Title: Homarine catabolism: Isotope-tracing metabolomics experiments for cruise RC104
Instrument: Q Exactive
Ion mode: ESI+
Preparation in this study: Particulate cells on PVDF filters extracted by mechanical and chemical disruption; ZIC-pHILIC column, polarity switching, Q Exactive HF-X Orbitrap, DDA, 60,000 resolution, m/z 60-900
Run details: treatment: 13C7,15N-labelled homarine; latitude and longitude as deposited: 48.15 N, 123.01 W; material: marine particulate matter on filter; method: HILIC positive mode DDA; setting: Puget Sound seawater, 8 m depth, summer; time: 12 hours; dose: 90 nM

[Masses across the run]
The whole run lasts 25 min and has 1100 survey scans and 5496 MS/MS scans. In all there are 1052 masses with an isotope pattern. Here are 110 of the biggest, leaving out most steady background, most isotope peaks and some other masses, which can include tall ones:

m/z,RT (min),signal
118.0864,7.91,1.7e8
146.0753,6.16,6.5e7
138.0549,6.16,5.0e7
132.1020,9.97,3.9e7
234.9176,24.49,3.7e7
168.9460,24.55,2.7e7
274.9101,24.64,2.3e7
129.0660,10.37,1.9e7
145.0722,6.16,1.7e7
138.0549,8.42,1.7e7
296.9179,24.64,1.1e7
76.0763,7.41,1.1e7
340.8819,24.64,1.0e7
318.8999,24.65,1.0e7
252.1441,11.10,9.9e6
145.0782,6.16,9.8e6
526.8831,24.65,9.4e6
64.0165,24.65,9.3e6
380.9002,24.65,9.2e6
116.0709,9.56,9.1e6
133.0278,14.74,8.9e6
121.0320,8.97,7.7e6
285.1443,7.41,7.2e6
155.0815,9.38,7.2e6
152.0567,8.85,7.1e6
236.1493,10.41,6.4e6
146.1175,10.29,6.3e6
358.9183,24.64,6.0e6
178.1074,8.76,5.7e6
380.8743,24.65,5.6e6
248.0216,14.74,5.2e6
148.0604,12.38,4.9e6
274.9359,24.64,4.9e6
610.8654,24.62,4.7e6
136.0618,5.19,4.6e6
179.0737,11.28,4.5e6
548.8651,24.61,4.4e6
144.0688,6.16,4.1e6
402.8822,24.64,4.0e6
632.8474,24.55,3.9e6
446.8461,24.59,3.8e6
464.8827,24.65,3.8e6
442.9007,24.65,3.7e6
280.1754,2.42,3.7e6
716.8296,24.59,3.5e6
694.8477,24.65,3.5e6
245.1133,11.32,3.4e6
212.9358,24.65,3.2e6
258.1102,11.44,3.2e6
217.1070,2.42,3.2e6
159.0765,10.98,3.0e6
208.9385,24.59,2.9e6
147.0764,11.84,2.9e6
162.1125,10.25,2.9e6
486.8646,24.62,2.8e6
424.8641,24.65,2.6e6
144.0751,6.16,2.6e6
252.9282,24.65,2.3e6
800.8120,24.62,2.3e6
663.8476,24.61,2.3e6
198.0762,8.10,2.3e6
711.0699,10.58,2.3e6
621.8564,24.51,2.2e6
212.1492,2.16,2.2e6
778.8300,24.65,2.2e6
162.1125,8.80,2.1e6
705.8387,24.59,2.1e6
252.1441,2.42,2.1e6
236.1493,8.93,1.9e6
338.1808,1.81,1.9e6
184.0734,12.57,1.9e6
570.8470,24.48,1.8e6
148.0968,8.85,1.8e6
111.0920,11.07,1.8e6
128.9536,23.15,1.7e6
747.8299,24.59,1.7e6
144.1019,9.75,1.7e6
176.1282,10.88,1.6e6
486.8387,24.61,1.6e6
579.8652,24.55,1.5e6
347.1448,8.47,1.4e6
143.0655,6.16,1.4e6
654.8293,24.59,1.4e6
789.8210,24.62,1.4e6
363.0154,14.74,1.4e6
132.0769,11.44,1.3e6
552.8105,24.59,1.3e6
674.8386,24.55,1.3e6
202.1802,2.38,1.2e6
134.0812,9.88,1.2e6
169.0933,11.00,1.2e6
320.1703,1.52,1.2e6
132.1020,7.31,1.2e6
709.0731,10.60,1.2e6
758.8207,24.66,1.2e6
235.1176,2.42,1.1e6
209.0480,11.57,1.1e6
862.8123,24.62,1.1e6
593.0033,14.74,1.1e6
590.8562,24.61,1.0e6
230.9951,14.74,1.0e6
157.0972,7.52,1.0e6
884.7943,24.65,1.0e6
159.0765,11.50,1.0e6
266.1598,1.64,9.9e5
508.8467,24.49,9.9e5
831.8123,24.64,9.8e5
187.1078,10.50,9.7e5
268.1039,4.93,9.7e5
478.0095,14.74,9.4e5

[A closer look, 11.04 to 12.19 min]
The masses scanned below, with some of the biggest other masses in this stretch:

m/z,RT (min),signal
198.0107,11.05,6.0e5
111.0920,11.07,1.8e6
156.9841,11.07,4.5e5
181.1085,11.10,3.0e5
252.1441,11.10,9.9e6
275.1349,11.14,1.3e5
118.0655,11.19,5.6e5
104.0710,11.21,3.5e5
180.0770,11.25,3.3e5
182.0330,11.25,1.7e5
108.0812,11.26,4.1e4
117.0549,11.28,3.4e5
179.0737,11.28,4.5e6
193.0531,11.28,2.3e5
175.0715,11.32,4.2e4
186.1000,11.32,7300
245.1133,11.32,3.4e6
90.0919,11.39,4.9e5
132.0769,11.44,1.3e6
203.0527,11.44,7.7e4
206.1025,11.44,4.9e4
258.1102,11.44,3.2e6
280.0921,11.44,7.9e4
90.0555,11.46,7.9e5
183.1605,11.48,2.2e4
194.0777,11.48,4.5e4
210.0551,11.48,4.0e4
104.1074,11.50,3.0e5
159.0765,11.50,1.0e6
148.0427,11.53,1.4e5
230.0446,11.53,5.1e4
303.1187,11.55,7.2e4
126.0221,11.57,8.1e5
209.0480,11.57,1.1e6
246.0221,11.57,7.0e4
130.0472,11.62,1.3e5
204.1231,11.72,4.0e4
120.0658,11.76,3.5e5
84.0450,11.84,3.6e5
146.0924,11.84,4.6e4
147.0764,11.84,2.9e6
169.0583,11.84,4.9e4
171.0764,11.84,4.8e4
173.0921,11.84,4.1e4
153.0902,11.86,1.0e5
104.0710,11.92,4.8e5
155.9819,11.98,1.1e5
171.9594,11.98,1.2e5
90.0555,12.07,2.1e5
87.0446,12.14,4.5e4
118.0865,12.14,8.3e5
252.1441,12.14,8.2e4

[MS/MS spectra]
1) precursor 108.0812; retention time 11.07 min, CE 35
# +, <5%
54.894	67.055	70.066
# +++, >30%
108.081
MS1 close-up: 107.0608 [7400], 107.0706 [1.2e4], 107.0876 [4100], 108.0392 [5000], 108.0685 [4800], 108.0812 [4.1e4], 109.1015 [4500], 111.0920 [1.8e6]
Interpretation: Tentative composition C7H10N+. This scan alone may not settle the call.

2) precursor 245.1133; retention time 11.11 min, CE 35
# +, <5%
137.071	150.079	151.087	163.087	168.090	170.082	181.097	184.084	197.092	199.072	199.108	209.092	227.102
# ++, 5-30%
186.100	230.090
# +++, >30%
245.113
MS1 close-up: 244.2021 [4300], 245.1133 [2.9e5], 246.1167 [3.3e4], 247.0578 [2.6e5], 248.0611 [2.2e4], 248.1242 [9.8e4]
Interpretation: Assigned ions: 209.092 C10H13N2O3+, 199.108 C9H15N2O3+, 197.092 C9H13N2O3+, 163.087 C9H11N2O+, 151.087 C8H11N2O+, 137.071 C7H9N2O+. [M+H]+ of C10H16N2O5, probably Palythine, COC1=C(NCC(=O)O)CC(O)(CO)CC1=N. Likely class: Carboxylic acids and derivatives.
Candidates for C10H16N2O5 [M+H]+, with the chance of each: Palythine, COC1=C(NCC(=O)O)CC(O)(CO)CC1=N 79%; none of these 21%

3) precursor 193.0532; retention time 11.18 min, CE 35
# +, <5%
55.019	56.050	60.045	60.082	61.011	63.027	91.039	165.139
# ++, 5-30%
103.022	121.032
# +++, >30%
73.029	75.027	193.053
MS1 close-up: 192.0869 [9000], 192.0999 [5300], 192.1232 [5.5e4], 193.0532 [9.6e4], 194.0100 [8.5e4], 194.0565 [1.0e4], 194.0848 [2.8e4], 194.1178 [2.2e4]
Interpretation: Fragments: 103.022 C4H7OS+, 75.027 C3H7S+, 73.029 C3H5O2+. C7H13O4S+; most likely C7H13O4S as [M]+. No structure assigned. Likely class: Carboxylic acids and derivatives.
Candidates for C7H13O4S [M]+, with the chance of each: C[S+](C)CC(=O)OCCC(=O)O (in silico) 20%; none of these 80%

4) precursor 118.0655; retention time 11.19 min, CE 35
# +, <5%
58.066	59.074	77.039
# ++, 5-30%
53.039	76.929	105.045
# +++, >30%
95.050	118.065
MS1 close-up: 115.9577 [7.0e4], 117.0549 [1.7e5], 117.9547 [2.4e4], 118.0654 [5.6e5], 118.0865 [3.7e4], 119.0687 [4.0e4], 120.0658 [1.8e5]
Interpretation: Tentative composition C8H8N+.

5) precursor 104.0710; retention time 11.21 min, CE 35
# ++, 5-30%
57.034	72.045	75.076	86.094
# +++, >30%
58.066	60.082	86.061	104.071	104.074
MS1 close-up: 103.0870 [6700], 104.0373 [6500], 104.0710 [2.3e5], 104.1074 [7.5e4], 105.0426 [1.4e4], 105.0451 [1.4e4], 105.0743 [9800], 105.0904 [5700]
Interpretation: Assigned product ions: 86.061 C4H8NO+, 60.082 C3H10N+, 58.066 C3H8N+, 57.034 C3H5O+. [M+H]+ of C4H9NO2, probably 3-aminoisobutanoic acid, CC(CN)C(=O)O. Likely class: Carboxylic acids and derivatives.
Candidates for C4H9NO2 [M+H]+, with the chance of each: 3-aminoisobutanoic acid, CC(CN)C(=O)O 72%; none of these 28%

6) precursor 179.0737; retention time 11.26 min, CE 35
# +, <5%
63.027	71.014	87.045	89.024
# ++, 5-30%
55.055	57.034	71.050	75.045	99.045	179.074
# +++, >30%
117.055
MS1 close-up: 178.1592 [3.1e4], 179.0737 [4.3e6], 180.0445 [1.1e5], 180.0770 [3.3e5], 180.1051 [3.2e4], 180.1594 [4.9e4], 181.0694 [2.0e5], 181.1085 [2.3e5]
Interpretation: Fragments: 117.055 C5H9O3+, 55.055 C4H7+. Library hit: C[S+](C)CCC(O)CC(=O)[O-]; C7H14O3S; [M+H]+. Compound class: Organic acids and derivatives > Hydroxy acids and derivatives.

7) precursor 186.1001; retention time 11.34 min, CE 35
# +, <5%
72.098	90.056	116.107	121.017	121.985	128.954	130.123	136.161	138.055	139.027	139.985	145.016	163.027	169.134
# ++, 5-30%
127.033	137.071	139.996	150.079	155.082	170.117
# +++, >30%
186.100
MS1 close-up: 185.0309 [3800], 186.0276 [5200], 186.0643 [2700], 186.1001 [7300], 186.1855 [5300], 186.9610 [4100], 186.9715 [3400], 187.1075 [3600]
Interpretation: This mass peaks at the same time as that of scan 2, whose fragments include this mass, so it may be a piece formed before the scan. Without that clue: Neutral losses: 2 H2O to 150.079. Fragments with one fitting formula: 155.082 C7H11N2O2+, 116.107 C6H14NO+. The spectrum may be mixed.

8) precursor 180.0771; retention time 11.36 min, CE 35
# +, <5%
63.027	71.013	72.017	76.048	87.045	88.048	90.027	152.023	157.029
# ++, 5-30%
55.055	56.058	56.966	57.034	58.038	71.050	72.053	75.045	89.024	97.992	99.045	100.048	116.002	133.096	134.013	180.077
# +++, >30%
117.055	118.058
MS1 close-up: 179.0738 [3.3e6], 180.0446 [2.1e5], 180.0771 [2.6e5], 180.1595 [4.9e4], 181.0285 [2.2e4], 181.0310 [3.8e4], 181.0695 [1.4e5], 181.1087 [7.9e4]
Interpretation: Ion formula C7H15O3S+; adduct and structure open. What was isolated is the M+1 isotope of that ion. The spectrum may be mixed.

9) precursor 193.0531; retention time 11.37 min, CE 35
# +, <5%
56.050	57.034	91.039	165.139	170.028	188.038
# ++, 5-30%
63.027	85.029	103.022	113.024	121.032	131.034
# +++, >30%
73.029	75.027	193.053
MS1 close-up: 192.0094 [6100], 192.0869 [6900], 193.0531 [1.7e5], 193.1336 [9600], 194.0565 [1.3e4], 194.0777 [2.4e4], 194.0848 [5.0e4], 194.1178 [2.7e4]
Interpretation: Ion formula C7H13O4S+; adduct and structure open.

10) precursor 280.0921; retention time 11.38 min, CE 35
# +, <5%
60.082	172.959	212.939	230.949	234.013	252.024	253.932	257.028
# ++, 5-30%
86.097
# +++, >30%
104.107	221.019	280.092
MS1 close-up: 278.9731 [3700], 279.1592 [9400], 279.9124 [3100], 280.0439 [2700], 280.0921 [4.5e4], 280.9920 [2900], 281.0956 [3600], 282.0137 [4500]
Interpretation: Assigned ions: 221.019 C5H11NaO6P+, 104.107 C5H14NO+, 86.097 C5H12N+. C8H20NO6P, seen as [M+Na]+; assigned to Glycero-3-phosphocholine, C[N+](C)(C)CCOP(=O)([O-])OCC(O)CO. Likely class: Glycerophospholipids.
Candidates for C8H20NO6P [M+Na]+, with the chance of each: Glycero-3-phosphocholine, C[N+](C)(C)CCOP(=O)([O-])OCC(O)CO 97%; none of these 3%

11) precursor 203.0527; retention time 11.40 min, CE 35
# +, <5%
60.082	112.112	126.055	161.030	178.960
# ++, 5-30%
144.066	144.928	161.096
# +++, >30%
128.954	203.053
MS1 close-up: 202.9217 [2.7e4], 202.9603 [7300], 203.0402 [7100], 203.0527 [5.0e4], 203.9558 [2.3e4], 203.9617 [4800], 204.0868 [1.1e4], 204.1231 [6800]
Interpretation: Unassigned.

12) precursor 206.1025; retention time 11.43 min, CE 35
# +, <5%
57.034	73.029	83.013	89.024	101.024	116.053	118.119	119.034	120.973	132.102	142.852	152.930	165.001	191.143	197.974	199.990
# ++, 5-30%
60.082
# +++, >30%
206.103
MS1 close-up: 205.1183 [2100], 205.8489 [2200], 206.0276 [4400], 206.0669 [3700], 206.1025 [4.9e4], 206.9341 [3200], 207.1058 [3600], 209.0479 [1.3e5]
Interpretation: Fragments: 119.034 C4H7O4+, 101.024 C4H5O3+, 73.029 C3H5O2+, 60.082 C3H10N+. Ion formula C8H16NO5+; adduct and structure open.

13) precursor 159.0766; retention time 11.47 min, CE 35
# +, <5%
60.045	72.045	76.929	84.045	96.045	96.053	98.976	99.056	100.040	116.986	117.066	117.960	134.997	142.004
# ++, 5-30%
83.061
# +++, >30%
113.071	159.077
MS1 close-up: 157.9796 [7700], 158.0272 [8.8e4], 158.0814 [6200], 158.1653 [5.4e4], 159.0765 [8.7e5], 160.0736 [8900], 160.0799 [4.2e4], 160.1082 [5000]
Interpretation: Level 2: 5-hydroxyectoine | C6H10N2O3 | [M+H]+ | CC1=NC(C(=O)O)C(O)CN1. (Organic acids and derivatives / Carboxylic acids and derivatives)

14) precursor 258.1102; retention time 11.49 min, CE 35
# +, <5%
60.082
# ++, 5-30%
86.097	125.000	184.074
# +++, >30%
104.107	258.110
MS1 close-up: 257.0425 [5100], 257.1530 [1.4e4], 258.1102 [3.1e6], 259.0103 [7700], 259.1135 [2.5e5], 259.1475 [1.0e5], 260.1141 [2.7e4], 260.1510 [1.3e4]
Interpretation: Comes out with scan 10, and together they fit one molecule, C8H20NO6P, as [M+Na]+ there and [M+H]+ here. From this scan alone: The precursor loses C3H6O2 (methyl acetate or propionic acid) to 184.074. Marker ions: 184.074 phosphocholine head group, 104.107 choline. Level 2: Glycero-3-phosphocholine | C8H21NO6P | [M]+ | C[N+](C)(C)CCOP(=O)(O)OCC(O)CO. Belongs to Glycerophospholipids.

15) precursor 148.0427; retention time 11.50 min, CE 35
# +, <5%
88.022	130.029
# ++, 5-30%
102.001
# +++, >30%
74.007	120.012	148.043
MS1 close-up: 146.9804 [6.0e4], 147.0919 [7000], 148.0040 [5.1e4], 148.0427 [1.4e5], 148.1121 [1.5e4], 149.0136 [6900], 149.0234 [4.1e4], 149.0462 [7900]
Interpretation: Peaks explained: 120.012 C3H6NO2S+, 102.001 C3H4NOS+, 88.022 C3H6NS+, 74.007 C2H4NS+. Ion formula C5H10NO2S+; adduct and structure open. Likely class: Carboxylic acids and derivatives.
Candidates for C5H9NO2S [M+H]+, with the chance of each: ethyl 2-(methylamino)-2-sulfanylideneacetate, CCOC(=O)C(=S)NC 10%; none of these 90%

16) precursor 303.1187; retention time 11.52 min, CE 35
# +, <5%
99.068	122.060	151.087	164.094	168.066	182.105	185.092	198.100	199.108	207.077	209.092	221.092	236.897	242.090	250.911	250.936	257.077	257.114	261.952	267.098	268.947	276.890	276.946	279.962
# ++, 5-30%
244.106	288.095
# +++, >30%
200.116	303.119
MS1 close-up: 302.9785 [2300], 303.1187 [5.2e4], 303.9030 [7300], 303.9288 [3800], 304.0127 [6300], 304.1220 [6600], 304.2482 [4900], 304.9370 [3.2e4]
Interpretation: C12H19N2O7+; most likely C12H18N2O7 as [M+H]+. No structure assigned. Likely class: Carboxylic acids and derivatives.
Candidates for C12H18N2O7 [M+H]+, with the chance of each: Mycosporine-2-glycine, COC1=C(NCC(=O)O)CC(O)(CO)CC1=NCC(=O)O 18%; CNC1=C(OC)C(=NC(C(=O)O)C(=O)O)CC(O)(CO)C1 (in silico) 5%; CCN=C1CC(O)(C(=O)O)C(O)C(NCC(=O)O)=C1OC (in silico) 3%; none of these 74%

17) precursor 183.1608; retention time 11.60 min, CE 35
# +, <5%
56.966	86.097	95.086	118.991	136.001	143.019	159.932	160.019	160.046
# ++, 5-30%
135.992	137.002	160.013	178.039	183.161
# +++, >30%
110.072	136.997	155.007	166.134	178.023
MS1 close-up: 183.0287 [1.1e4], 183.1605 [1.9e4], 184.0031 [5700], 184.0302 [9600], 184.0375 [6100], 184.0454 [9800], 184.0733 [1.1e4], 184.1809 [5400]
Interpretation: Ion formula C9H19N4+; adduct and structure open. Much of the strong signal is not assigned to this ion.

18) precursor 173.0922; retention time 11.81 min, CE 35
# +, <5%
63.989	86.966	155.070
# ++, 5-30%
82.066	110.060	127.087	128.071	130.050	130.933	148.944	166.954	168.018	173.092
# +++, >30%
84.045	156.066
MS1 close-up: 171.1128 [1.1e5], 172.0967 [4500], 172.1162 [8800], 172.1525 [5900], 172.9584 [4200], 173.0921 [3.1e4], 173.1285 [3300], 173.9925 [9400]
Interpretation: Fragments: 156.066 C7H10NO3+, 130.050 C5H8NO3+, 84.045 C4H6NO+, 82.066 C5H8N+. Ion formula C7H13N2O3+; adduct and structure open. Likely class: Carboxylic acids and derivatives.

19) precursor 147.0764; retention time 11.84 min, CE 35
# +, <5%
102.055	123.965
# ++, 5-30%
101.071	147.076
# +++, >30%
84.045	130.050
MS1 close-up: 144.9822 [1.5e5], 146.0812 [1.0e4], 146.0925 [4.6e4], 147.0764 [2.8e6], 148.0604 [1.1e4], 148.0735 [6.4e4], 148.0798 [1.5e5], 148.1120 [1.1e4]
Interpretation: C5H10N2O3, seen as [M+H]+. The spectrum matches Glutamine, N=C(O)CCC(N)C(=O)O (MSI level 2). Belongs to Organic acids and derivatives > Carboxylic acids and derivatives.

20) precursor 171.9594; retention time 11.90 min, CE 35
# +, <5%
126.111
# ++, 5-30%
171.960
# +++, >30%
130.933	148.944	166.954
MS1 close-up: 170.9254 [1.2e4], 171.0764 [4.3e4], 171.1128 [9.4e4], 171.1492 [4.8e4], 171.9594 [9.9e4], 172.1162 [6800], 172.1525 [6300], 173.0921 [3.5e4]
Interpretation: Likely inorganic or metal-containing ion.

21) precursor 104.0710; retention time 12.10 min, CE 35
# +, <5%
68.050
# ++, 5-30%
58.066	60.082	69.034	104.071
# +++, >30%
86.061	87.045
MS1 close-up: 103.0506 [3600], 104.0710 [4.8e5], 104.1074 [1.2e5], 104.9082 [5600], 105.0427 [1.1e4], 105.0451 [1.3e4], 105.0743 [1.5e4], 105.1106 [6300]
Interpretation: Level 2: gamma-Aminobutyric acid | C4H9NO2 | [M+H]+ | NCCCC(=O)O. Compound class: Organic acids and derivatives / Carboxylic acids and derivatives.

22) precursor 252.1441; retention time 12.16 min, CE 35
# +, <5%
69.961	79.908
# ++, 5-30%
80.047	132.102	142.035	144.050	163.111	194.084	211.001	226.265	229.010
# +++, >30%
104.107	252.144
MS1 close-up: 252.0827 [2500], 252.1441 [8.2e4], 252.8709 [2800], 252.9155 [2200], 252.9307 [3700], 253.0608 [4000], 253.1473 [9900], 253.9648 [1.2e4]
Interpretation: C10H22NO6+; most likely C10H22NO6 as [M]+. No structure assigned. This scan alone may not settle the call.
Candidates for C10H22NO6 [M]+, with the chance of each: C[N+](C)(C)CCOC(=O)C(O)C(O)C(O)CO (in silico) 14%; none of these 86%

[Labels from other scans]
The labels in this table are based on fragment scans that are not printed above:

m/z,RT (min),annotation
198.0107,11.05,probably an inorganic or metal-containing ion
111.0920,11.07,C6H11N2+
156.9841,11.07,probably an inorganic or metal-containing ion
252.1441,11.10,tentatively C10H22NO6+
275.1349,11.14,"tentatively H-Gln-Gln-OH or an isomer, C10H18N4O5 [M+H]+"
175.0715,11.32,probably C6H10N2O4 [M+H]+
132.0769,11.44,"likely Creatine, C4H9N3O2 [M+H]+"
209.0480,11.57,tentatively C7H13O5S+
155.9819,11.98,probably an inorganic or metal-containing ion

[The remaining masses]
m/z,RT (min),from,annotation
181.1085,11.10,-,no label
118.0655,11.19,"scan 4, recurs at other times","tentatively C8H8N+ (perhaps background, or a peak's tail)"
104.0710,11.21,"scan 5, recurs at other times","likely 3-aminoisobutanoic acid, C4H9NO2 [M+H]+ (perhaps background, or a peak's tail)"
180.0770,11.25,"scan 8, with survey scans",probably an isotope peak of 179.0737
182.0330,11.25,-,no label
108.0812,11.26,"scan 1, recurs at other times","tentatively C7H10N+ (perhaps background, or a peak's tail)"
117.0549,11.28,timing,probably an in-source fragment of the molecule that gives 179.0737 (putatively C[S+](C)CCC(O)CC(=O)[O-])
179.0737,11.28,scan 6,"putatively C[S+](C)CCC(O)CC(=O)[O-], C7H14O3S [M+H]+"
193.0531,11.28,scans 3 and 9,probably C7H13O4S [M]+
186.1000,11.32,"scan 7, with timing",probably an in-source fragment of the molecule that gives 245.1133 (likely Palythine)
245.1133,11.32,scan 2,"likely Palythine, C10H16N2O5 [M+H]+"
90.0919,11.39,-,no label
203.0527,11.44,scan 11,no label
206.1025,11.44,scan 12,C8H16NO5+
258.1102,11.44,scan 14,"putatively Glycero-3-phosphocholine, C8H21NO6P [M]+"
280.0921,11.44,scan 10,"Glycero-3-phosphocholine, C8H20NO6P [M+Na]+"
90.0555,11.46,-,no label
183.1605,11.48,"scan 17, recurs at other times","probably C9H19N4+ (the spectrum may be mixed) (perhaps background, or a peak's tail)"
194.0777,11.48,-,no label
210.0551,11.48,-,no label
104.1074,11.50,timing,probably an in-source fragment of the molecule that gives 258.1102 (putatively Glycero-3-phosphocholine)
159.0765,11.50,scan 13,"putatively 5-hydroxyectoine, C6H10N2O3 [M+H]+"
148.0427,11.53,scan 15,C5H10NO2S+
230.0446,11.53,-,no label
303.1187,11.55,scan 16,probably C12H18N2O7 [M+H]+
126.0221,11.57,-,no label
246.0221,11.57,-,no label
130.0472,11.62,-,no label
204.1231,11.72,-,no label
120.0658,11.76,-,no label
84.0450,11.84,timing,probably an in-source fragment of the molecule that gives 147.0764 (putatively Glutamine)
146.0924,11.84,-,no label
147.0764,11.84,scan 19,"putatively Glutamine, C5H10N2O3 [M+H]+"
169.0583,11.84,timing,probably [M+Na]+ of the molecule that gives 147.0764 (putatively Glutamine)
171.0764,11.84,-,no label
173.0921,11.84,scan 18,C7H13N2O3+
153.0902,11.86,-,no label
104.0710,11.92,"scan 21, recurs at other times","putatively gamma-Aminobutyric acid, C4H9NO2 [M+H]+ (perhaps background, or a peak's tail)"
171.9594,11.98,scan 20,probably an inorganic or metal-containing ion
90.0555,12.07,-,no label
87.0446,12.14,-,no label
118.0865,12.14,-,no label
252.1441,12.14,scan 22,probably C10H22NO6 [M]+

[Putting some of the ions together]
- At 11.28 min, 2 masses probably come from one molecule, putatively C[S+](C)CCC(O)CC(=O)[O-] (C7H14O3S): 179.0737 [M+H]+ and 117.0549 fragment.
- At 11.32 min, 2 masses probably come from one molecule, likely Palythine (C10H16N2O5): 245.1133 [M+H]+ and 186.1000 fragment.
- At 11.44 min, 2 masses probably come from one molecule, putatively Glycero-3-phosphocholine (C8H21NO6P): 258.1102 [M]+ and 104.1074 fragment.
- At 11.84 min, 3 masses probably come from one molecule, putatively Glutamine (C5H10N2O3): 147.0764 [M+H]+, 169.0583 [M+Na]+ and 84.0450 fragment.